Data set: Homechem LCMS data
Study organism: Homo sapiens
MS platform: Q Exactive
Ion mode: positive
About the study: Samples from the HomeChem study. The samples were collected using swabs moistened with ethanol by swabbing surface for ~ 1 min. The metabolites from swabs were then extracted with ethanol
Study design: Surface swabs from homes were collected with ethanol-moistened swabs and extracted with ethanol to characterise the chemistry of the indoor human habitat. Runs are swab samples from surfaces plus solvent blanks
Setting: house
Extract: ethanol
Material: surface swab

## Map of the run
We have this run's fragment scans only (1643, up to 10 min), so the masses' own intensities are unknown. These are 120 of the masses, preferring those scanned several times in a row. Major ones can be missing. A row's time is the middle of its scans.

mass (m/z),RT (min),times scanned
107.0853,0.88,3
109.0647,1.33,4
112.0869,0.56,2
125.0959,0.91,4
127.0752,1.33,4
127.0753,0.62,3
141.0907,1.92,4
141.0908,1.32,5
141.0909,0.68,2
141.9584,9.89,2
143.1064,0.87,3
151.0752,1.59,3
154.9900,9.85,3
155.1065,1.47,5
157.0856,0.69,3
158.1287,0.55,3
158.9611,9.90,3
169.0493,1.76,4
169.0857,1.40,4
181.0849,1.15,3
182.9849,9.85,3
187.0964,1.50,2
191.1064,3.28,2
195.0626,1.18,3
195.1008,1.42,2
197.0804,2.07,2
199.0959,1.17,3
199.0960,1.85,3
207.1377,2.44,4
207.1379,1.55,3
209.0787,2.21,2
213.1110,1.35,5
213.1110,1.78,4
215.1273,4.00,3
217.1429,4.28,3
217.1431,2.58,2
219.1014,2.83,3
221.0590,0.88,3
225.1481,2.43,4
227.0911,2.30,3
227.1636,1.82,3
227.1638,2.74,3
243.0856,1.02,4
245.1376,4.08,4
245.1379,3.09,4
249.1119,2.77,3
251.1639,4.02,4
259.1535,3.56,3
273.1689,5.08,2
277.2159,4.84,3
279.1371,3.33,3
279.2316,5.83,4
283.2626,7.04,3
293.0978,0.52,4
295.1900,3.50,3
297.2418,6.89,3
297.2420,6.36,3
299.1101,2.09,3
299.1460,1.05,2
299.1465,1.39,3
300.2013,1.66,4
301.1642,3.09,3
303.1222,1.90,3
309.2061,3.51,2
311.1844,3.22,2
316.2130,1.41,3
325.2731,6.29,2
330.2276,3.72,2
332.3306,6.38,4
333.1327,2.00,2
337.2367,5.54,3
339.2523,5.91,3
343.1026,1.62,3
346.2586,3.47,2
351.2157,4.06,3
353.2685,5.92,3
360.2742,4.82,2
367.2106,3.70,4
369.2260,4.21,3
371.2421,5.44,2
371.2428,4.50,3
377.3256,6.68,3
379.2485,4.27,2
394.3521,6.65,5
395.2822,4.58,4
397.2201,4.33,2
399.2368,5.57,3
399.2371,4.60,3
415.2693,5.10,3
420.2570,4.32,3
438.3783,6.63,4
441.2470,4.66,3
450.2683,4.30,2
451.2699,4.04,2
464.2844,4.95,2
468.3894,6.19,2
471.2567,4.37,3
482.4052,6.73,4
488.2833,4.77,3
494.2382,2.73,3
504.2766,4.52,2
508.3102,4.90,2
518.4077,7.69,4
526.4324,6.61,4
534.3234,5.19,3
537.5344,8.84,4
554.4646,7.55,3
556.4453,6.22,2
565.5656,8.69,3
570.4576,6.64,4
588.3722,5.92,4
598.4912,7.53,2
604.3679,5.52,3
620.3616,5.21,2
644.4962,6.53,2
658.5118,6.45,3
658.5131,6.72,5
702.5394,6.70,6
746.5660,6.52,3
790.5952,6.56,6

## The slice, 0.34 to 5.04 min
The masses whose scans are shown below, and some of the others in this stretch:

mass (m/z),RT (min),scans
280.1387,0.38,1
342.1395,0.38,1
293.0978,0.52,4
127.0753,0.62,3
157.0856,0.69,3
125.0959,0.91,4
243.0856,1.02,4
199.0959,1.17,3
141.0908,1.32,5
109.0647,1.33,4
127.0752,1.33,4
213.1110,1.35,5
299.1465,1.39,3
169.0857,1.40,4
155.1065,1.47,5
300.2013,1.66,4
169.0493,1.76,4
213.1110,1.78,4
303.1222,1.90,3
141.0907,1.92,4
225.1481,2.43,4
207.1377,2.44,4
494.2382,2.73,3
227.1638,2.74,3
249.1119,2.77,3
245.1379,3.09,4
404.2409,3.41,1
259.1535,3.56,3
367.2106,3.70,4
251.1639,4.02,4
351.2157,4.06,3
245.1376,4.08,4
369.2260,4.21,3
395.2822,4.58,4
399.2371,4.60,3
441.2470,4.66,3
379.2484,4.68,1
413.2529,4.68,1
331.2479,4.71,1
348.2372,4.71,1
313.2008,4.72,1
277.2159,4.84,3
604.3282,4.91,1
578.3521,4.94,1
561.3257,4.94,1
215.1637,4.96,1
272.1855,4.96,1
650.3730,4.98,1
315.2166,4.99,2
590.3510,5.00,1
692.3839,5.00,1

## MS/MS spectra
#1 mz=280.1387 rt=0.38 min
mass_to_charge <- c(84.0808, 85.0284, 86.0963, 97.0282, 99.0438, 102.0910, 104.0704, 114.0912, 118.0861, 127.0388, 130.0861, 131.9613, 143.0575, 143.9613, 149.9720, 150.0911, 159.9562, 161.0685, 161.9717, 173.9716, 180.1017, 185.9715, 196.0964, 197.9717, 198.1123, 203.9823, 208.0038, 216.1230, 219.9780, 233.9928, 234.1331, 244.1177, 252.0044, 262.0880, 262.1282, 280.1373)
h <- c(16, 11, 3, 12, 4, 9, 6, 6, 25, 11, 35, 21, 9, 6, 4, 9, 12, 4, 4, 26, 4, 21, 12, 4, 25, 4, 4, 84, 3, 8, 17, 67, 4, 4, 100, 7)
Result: C11H22NO7+; most likely C11H21NO7 as [M+H]+. No structure assigned. Estimated probability 0.95. Class: Carboxylic acids and derivatives.
Structure candidates for C11H21NO7 [M+H]+, most likely first:
N-(1-Deoxy-1-fructosyl)valine, CC(C)C(NCC1(O)OC(CO)C(O)C1O)C(=O)O, p=0.15
CC(C)C(NCC(=O)C(O)C(O)C(O)CO)C(=O)O, p=0.08
N-(1-deoxy-fructopyranos-1-yl)-valine betaine, CC(C)C(NCC1(O)OCC(O)C(O)C1O)C(=O)O, p=0.07
other, p=0.70
Fragment ions:
84.0808 C5H10N+
85.0284 C4H5O2+
97.0282 C5H5O2+
99.0438 C5H7O2+
102.0910 C5H12NO+
104.0704 C4H10NO2+
114.0912 C6H12NO+
118.0861 C5H12NO2+
127.0388 C6H7O3+
130.0861 C6H12NO2+
150.0911 C9H12NO+
196.0964 C10H14NO3+
198.1123 C10H16NO3+
216.1230 C10H18NO4+ (CH2O2 + H2O lost)
234.1331 C10H20NO5+ (CH2O2 lost)
244.1177 C11H18NO5+ (2 H2O lost)
262.1282 C11H20NO6+ (H2O lost)
280.1373 C11H22NO7+ precursor

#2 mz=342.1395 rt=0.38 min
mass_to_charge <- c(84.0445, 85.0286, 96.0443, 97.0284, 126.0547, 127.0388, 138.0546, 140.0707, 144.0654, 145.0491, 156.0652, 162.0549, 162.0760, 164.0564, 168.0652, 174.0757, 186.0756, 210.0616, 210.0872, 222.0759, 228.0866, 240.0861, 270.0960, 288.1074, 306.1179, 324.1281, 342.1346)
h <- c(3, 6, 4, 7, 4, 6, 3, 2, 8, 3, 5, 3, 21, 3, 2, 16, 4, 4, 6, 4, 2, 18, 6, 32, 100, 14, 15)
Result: C12H24NO10+; most likely C12H23NO10 as [M+H]+. No structure assigned. Estimated probability 0.97.
Fragment ions:
85.0286 C4H5O2+
97.0284 C5H5O2+
126.0547 C6H8NO2+
127.0388 C6H7O3+
144.0654 C6H10NO3+
156.0652 C7H10NO3+
162.0760 C6H12NO4+
174.0757 C7H12NO4+
240.0861 C11H14NO5+
270.0960 C12H16NO6+
288.1074 C12H18NO7+ (3 H2O lost)
306.1179 C12H20NO8+ (2 H2O lost)
324.1281 C12H22NO9+ (H2O lost)

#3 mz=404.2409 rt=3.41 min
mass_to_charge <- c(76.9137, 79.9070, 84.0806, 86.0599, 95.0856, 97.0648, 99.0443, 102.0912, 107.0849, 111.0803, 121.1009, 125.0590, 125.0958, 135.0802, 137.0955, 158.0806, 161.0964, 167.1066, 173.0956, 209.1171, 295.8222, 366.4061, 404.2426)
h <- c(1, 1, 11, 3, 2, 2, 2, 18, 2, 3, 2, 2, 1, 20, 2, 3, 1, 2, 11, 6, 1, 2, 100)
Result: C23H34NO5+; most likely C23H33NO5 as [M+H]+. No structure assigned. Estimated probability 0.94. Class: Benzene and substituted derivatives.
Structure candidates for C23H33NO5 [M+H]+, most likely first:
CN(C)CC(O)COc1ccc(C(C)(C)c2ccc(OCC(O)CO)cc2)cc1 (in silico), p=0.10
CCNCC(O)COc1ccc(C(C)(C)c2ccc(OCC(O)CO)cc2)cc1 (in silico), p=0.09
other, p=0.81
Fragment ions:
84.0806 C5H10N+
86.0599 C4H8NO+
95.0856 C7H11+
97.0648 C6H9O+
99.0443 C5H7O2+
102.0912 C5H12NO+
107.0849 C8H11+
111.0803 C7H11O+
121.1009 C9H13+
125.0590 C7H9O2+
137.0955 C9H13O+
158.0806 C7H12NO3+
161.0964 C11H13O+
167.1066 C10H15O2+
173.0956 C12H13O+
209.1171 C12H17O3+
404.2426 C23H34NO5+ precursor

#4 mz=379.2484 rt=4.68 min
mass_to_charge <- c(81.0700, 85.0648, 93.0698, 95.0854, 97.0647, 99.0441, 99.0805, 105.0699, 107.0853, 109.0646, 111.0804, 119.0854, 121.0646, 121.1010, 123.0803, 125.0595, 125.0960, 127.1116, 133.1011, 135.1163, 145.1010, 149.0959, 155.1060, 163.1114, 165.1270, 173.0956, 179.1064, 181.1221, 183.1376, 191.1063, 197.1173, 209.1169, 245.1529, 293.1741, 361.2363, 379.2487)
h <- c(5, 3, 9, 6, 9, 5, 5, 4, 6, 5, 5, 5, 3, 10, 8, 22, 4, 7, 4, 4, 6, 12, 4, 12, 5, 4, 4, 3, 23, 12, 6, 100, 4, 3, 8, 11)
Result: Composition C22H35O5+; not identified further. Estimated probability 1.00.
Fragment ions:
81.0700 C6H9+
93.0698 C7H9+
95.0854 C7H11+
97.0647 C6H9O+
99.0441 C5H7O2+
99.0805 C6H11O+
107.0853 C8H11+
109.0646 C7H9O+
111.0804 C7H11O+
119.0854 C9H11+
121.1010 C9H13+
123.0803 C8H11O+
125.0595 C7H9O2+
127.1116 C8H15O+
135.1163 C10H15+
145.1010 C11H13+
149.0959 C10H13O+
163.1114 C11H15O+
165.1270 C11H17O+
179.1064 C11H15O2+
183.1376 C11H19O2+
191.1063 C12H15O2+
197.1173 C11H17O3+
209.1169 C12H17O3+
361.2363 C22H33O4+ (H2O lost)
379.2487 C22H35O5+ precursor

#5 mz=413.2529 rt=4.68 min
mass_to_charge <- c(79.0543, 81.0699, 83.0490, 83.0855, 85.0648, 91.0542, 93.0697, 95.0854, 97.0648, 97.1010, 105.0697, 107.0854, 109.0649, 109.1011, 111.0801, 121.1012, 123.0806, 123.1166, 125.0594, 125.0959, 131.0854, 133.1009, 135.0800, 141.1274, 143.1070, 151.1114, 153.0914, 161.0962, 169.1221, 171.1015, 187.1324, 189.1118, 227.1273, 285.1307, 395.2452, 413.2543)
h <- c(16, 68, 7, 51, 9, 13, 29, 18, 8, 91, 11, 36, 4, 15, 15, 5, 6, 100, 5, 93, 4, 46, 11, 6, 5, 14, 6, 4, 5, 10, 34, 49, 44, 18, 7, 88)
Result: Tentative composition C22H37O7+. Estimated probability 0.64.
Fragment ions:
79.0543 C6H7+
81.0699 C6H9+
83.0490 C5H7O+
83.0855 C6H11+
85.0648 C5H9O+
91.0542 C7H7+
93.0697 C7H9+
95.0854 C7H11+
97.0648 C6H9O+
97.1010 C7H13+
105.0697 C8H9+
107.0854 C8H11+
109.0649 C7H9O+
109.1011 C8H13+
111.0801 C7H11O+
121.1012 C9H13+
123.0806 C8H11O+
123.1166 C9H15+
125.0594 C7H9O2+
131.0854 C10H11+
133.1009 C10H13+
141.1274 C9H17O+
143.1070 C8H15O2+
151.1114 C10H15O+
153.0914 C9H13O2+
161.0962 C11H13O+
169.1221 C10H17O2+
171.1015 C9H15O3+
187.1324 C10H19O3+
189.1118 C9H17O4+
227.1273 C12H19O4+
413.2543 C22H37O7+ precursor

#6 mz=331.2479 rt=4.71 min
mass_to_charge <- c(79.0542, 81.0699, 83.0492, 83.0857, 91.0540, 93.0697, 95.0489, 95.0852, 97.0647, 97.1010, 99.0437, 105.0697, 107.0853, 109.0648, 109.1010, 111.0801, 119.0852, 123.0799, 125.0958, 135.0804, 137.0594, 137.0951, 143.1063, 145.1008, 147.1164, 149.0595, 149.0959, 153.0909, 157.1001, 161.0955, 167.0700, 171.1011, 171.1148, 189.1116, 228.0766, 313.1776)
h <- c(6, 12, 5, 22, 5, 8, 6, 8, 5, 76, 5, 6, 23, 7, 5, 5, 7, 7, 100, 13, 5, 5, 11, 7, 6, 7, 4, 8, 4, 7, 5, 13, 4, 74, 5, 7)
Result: Tentative composition C18H35O5+. Estimated probability 0.72.
Fragment ions:
79.0542 C6H7+
81.0699 C6H9+
83.0492 C5H7O+
83.0857 C6H11+
91.0540 C7H7+
93.0697 C7H9+
95.0489 C6H7O+
95.0852 C7H11+
97.0647 C6H9O+
97.1010 C7H13+
99.0437 C5H7O2+
105.0697 C8H9+
107.0853 C8H11+
109.0648 C7H9O+
109.1010 C8H13+
111.0801 C7H11O+
119.0852 C9H11+
123.0799 C8H11O+
137.0594 C8H9O2+
137.0951 C9H13O+
143.1063 C8H15O2+
145.1008 C11H13+
147.1164 C11H15+
149.0595 C9H9O2+
153.0909 C9H13O2+
157.1001 C12H13+
161.0955 C11H13O+
167.0700 C9H11O3+
171.1011 C9H15O3+
189.1116 C9H17O4+

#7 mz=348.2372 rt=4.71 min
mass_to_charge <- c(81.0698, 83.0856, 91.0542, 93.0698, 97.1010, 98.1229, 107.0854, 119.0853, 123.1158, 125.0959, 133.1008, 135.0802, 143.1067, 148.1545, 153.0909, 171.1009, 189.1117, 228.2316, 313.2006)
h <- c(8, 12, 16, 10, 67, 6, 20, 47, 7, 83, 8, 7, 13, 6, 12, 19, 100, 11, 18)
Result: Composition C17H34NO6+; not identified further. Estimated probability 1.00. Class: Fatty Acyls.
Fragment ions:
81.0698 C6H9+
83.0856 C6H11+
91.0542 C7H7+
93.0698 C7H9+
97.1010 C7H13+
107.0854 C8H11+
119.0853 C9H11+
123.1158 C9H15+
133.1008 C10H13+
143.1067 C8H15O2+
153.0909 C9H13O2+
171.1009 C9H15O3+
189.1117 C9H17O4+
228.2316 C14H30NO+
313.2006 C17H29O5+ (H2O + NH3 lost)

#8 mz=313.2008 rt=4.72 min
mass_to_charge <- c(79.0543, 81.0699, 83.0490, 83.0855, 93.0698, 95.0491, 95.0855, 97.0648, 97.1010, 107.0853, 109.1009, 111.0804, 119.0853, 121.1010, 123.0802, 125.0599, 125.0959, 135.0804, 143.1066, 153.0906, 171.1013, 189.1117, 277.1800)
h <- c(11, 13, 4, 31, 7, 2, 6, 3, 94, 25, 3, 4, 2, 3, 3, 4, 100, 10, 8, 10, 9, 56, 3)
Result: Tentative composition C17H29O5+. Estimated probability 0.88.
Fragment ions:
79.0543 C6H7+
81.0699 C6H9+
83.0855 C6H11+
93.0698 C7H9+
95.0855 C7H11+
97.1010 C7H13+
107.0853 C8H11+
111.0804 C7H11O+
143.1066 C8H15O2+
153.0906 C9H13O2+
171.1013 C9H15O3+
189.1117 C9H17O4+

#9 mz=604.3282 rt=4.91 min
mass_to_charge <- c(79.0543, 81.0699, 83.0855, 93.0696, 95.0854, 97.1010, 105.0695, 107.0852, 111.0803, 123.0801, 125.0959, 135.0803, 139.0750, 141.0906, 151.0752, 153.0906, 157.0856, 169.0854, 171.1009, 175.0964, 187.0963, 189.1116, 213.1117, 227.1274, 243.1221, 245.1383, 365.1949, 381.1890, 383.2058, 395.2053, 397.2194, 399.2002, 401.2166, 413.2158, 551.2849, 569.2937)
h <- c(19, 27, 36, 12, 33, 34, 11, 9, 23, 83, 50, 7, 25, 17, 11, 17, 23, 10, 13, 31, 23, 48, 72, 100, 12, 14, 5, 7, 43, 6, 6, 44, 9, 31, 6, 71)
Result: By mass alone: 157.0856 C8H13O3+, 151.0752 C9H11O2+, 141.0906 C8H13O2+, 123.0801 C8H11O+, 111.0803 C7H11O+, 107.0852 C8H11+, 105.0695 C8H9+, 97.1010 C7H13+, 95.0854 C7H11+, 93.0696 C7H9+, 83.0855 C6H11+, 81.0699 C6H9+, 79.0543 C6H7+. No formula scored well. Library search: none.

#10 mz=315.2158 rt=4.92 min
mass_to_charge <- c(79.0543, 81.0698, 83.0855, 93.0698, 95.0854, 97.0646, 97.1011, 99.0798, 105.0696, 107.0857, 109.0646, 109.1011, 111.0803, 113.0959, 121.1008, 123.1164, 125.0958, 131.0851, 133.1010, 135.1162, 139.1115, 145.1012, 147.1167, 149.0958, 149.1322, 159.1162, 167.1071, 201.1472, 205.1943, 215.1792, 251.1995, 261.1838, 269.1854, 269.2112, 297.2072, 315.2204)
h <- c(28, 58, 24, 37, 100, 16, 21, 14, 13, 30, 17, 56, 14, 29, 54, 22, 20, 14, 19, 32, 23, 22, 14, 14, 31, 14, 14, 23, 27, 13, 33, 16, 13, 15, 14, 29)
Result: Level 3: related to the [M+H-H2O]+ ion of Brassylic acid, O=C(O)CCCCCCCCCCCC(=O)O, with +C4H8O2 (+88.0524 Da). (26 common, 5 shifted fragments) Ion formula C17H31O5+. Treat the relationship as a lead only.
Fragment ions:
79.0543 C6H7+
81.0698 C6H9+
83.0855 C6H11+
93.0698 C7H9+
95.0854 C7H11+
97.0646 C6H9O+
97.1011 C7H13+
99.0798 C6H11O+
105.0696 C8H9+
107.0857 C8H11+
109.1011 C8H13+
111.0803 C7H11O+
121.1008 C9H13+
123.1164 C9H15+
131.0851 C10H11+
135.1162 C10H15+
139.1115 C9H15O+
145.1012 C11H13+
147.1167 C11H15+
149.1322 C11H17+
167.1071 C10H15O2+
251.1995 C16H27O2+ (CH2O2 + H2O lost)
261.1838 C17H25O2+ (3 H2O lost)
269.2112 C16H29O3+ (CH2O2 lost)

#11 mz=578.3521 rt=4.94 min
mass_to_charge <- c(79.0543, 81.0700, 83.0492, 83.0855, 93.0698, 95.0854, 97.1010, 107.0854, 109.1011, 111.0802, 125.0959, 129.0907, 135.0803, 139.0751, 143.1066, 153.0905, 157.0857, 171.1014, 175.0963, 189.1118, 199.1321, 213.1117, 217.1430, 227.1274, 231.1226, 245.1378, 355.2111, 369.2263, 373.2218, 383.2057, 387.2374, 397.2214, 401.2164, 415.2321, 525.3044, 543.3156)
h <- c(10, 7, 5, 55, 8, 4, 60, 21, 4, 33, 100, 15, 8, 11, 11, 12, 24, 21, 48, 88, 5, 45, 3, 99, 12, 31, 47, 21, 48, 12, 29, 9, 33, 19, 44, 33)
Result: Tentative composition C28H52NO11+.
Fragment ions:
79.0543 C6H7+
81.0700 C6H9+
83.0492 C5H7O+
83.0855 C6H11+
93.0698 C7H9+
97.1010 C7H13+
107.0854 C8H11+
109.1011 C8H13+
111.0802 C7H11O+
129.0907 C7H13O2+
139.0751 C8H11O2+
143.1066 C8H15O2+
153.0905 C9H13O2+
157.0857 C8H13O3+
171.1014 C9H15O3+
175.0963 C8H15O4+
189.1118 C9H17O4+
199.1321 C11H19O3+
213.1117 C11H17O4+
227.1274 C12H19O4+
231.1226 C11H19O5+
245.1378 C12H21O5+
355.2111 C19H31O6+
369.2263 C20H33O6+
373.2218 C19H33O7+
387.2374 C20H35O7+
401.2164 C20H33O8+
415.2321 C21H35O8+
525.3044 C28H45O9+ (2 H2O + NH3 lost)
543.3156 C28H47O10+ (H2O + NH3 lost)

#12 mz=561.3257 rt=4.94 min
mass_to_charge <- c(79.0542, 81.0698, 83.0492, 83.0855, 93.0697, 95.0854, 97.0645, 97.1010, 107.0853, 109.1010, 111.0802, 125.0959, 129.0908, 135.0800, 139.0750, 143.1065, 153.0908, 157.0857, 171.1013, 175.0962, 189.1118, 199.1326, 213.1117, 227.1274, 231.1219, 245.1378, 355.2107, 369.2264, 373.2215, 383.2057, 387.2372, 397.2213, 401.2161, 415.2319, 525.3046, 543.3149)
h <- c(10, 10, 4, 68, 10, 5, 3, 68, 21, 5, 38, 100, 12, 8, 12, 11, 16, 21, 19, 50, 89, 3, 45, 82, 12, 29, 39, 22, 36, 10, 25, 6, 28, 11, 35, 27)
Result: Tentative composition C28H49O11+.
Fragment ions:
79.0542 C6H7+
81.0698 C6H9+
83.0855 C6H11+
93.0697 C7H9+
95.0854 C7H11+
97.1010 C7H13+
107.0853 C8H11+
109.1010 C8H13+
111.0802 C7H11O+
129.0908 C7H13O2+
139.0750 C8H11O2+
143.1065 C8H15O2+
153.0908 C9H13O2+
157.0857 C8H13O3+
171.1013 C9H15O3+
175.0962 C8H15O4+
189.1118 C9H17O4+
213.1117 C11H17O4+
227.1274 C12H19O4+
231.1219 C11H19O5+
245.1378 C12H21O5+
355.2107 C19H31O6+
369.2264 C20H33O6+
373.2215 C19H33O7+
383.2057 C20H31O7+
387.2372 C20H35O7+
397.2213 C21H33O7+
401.2161 C20H33O8+
415.2319 C21H35O8+
525.3046 C28H45O9+ (2 H2O lost)
543.3149 C28H47O10+ (H2O lost)

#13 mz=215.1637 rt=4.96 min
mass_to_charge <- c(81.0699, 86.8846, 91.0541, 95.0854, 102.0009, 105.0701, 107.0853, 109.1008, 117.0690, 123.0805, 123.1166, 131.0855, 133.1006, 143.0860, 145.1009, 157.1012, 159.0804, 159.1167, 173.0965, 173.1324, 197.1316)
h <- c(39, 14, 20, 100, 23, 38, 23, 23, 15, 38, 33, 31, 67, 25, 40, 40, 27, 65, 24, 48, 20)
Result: Tentative composition C12H23O3+. Estimated probability 0.81.
Fragment ions:
81.0699 C6H9+
91.0541 C7H7+
95.0854 C7H11+
105.0701 C8H9+
107.0853 C8H11+
109.1008 C8H13+
117.0690 C9H9+
123.1166 C9H15+ (C3H8O3 lost)
131.0855 C10H11+
133.1006 C10H13+
145.1009 C11H13+

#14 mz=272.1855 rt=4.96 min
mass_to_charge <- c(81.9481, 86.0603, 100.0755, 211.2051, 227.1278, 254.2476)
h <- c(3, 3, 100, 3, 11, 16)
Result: Tentative composition C14H26NO4+. Estimated probability 0.56.
Fragment ions:
100.0755 C5H10NO+
227.1278 C12H19O4+ (C2H7N lost)

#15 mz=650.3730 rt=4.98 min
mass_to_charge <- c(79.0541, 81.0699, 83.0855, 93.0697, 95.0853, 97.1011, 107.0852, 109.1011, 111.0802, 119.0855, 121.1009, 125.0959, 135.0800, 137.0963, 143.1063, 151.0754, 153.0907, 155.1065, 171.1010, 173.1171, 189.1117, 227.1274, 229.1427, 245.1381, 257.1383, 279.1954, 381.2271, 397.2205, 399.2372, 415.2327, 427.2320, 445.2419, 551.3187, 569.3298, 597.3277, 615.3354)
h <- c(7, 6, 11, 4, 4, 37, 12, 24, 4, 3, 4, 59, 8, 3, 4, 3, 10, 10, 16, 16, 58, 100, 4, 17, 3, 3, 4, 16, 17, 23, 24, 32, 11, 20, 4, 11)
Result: Tentative composition C31H56NO13+.
Fragment ions:
79.0541 C6H7+
81.0699 C6H9+
83.0855 C6H11+
93.0697 C7H9+
95.0853 C7H11+
97.1011 C7H13+
107.0852 C8H11+
109.1011 C8H13+
121.1009 C9H13+
143.1063 C8H15O2+
153.0907 C9H13O2+
155.1065 C9H15O2+
171.1010 C9H15O3+
173.1171 C9H17O3+
189.1117 C9H17O4+
227.1274 C12H19O4+
245.1381 C12H21O5+
381.2271 C21H33O6+
397.2205 C21H33O7+
399.2372 C21H35O7+
415.2327 C21H35O8+
427.2320 C22H35O8+
445.2419 C22H37O9+
551.3187 C30H47O9+
569.3298 C30H49O10+
597.3277 C31H49O11+ (2 H2O + NH3 lost)
615.3354 C31H51O12+ (H2O + NH3 lost)

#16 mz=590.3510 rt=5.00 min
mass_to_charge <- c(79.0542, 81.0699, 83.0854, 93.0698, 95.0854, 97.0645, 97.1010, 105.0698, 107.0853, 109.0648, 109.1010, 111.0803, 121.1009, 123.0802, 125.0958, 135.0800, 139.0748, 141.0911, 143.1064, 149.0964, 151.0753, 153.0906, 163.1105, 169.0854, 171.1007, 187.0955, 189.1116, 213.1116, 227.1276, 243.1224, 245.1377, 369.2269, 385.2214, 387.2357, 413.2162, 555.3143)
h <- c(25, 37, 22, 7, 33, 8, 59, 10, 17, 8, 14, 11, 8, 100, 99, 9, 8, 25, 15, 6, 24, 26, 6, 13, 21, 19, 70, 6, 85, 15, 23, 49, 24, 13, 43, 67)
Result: Tentative composition C29H52NO11+. Estimated probability 0.67.
Fragment ions:
79.0542 C6H7+
81.0699 C6H9+
83.0854 C6H11+
93.0698 C7H9+
95.0854 C7H11+
97.0645 C6H9O+
97.1010 C7H13+
105.0698 C8H9+
107.0853 C8H11+
109.0648 C7H9O+
109.1010 C8H13+
111.0803 C7H11O+
121.1009 C9H13+
123.0802 C8H11O+
139.0748 C8H11O2+
141.0911 C8H13O2+
143.1064 C8H15O2+
149.0964 C10H13O+
151.0753 C9H11O2+
153.0906 C9H13O2+
169.0854 C9H13O3+
171.1007 C9H15O3+
187.0955 C9H15O4+
189.1116 C9H17O4+
213.1116 C11H17O4+
227.1276 C12H19O4+
243.1224 C12H19O5+
245.1377 C12H21O5+
369.2269 C20H33O6+
385.2214 C20H33O7+
387.2357 C20H35O7+
413.2162 C21H33O8+
555.3143 C29H47O10+ (H2O + NH3 lost)

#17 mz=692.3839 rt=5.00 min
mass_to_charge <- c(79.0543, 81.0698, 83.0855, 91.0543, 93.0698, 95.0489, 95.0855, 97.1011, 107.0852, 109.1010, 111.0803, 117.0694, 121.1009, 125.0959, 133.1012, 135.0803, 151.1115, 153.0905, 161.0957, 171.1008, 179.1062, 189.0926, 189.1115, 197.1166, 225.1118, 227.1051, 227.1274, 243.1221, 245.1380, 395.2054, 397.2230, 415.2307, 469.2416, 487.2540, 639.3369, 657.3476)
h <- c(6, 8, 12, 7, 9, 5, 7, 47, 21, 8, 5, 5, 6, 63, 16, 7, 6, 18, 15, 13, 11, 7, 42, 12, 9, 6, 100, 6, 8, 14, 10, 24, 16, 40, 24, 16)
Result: C33H58NO14+; most likely C33H54O14 as [M+NH4]+. No structure assigned. This scan alone may not settle the call. Estimated probability 0.77.
Fragment ions:
79.0543 C6H7+
81.0698 C6H9+
83.0855 C6H11+
91.0543 C7H7+
93.0698 C7H9+
95.0489 C6H7O+
95.0855 C7H11+
97.1011 C7H13+
107.0852 C8H11+
109.1010 C8H13+
111.0803 C7H11O+
117.0694 C9H9+
121.1009 C9H13+
133.1012 C10H13+
151.1115 C10H15O+
153.0905 C9H13O2+
161.0957 C11H13O+
171.1008 C9H15O3+
179.1062 C11H15O2+
189.1115 C9H17O4+
197.1166 C11H17O3+
225.1118 C12H17O4+
227.1274 C12H19O4+
243.1221 C12H19O5+
245.1380 C12H21O5+
395.2054 C21H31O7+
415.2307 C21H35O8+
469.2416 C24H37O9+
487.2540 C24H39O10+
639.3369 C33H51O12+ (2 H2O + NH3 lost)
657.3476 C33H53O13+ (H2O + NH3 lost)

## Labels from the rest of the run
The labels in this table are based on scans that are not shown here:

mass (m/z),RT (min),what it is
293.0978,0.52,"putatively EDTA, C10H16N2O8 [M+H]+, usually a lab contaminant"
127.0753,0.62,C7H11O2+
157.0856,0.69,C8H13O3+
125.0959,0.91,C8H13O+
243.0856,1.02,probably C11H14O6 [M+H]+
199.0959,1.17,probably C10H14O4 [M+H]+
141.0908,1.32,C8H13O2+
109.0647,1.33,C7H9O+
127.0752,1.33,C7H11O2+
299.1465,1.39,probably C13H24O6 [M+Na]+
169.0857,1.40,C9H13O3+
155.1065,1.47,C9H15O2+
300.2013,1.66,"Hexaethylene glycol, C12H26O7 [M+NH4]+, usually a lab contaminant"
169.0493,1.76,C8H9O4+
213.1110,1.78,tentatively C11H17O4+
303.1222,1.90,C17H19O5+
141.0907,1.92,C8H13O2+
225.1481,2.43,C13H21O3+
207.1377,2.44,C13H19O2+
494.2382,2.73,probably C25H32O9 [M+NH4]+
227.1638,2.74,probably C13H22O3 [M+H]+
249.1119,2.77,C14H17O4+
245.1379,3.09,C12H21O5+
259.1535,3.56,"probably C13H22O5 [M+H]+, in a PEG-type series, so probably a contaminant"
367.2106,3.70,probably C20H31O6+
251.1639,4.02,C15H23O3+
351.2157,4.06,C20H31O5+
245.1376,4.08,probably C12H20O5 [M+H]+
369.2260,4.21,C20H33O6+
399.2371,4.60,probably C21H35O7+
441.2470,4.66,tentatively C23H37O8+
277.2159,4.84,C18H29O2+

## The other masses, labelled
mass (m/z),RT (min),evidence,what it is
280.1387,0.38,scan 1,probably C11H21NO7 [M+H]+
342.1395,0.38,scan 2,probably C12H23NO10 [M+H]+
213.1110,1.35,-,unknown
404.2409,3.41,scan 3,probably C23H33NO5 [M+H]+
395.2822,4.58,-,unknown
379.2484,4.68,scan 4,C22H35O5+
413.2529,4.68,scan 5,tentatively C22H37O7+
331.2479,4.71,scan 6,tentatively C18H35O5+
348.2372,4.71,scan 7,C17H34NO6+
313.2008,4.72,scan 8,tentatively C17H29O5+
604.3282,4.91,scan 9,unknown
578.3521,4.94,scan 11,tentatively C28H52NO11+
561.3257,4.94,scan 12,tentatively C28H49O11+
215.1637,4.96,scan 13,tentatively C12H23O3+
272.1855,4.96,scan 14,tentatively C14H26NO4+
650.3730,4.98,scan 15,tentatively C31H56NO13+
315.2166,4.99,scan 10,C17H31O5+
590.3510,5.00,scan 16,tentatively C29H52NO11+
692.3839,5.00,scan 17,probably C33H54O14 [M+NH4]+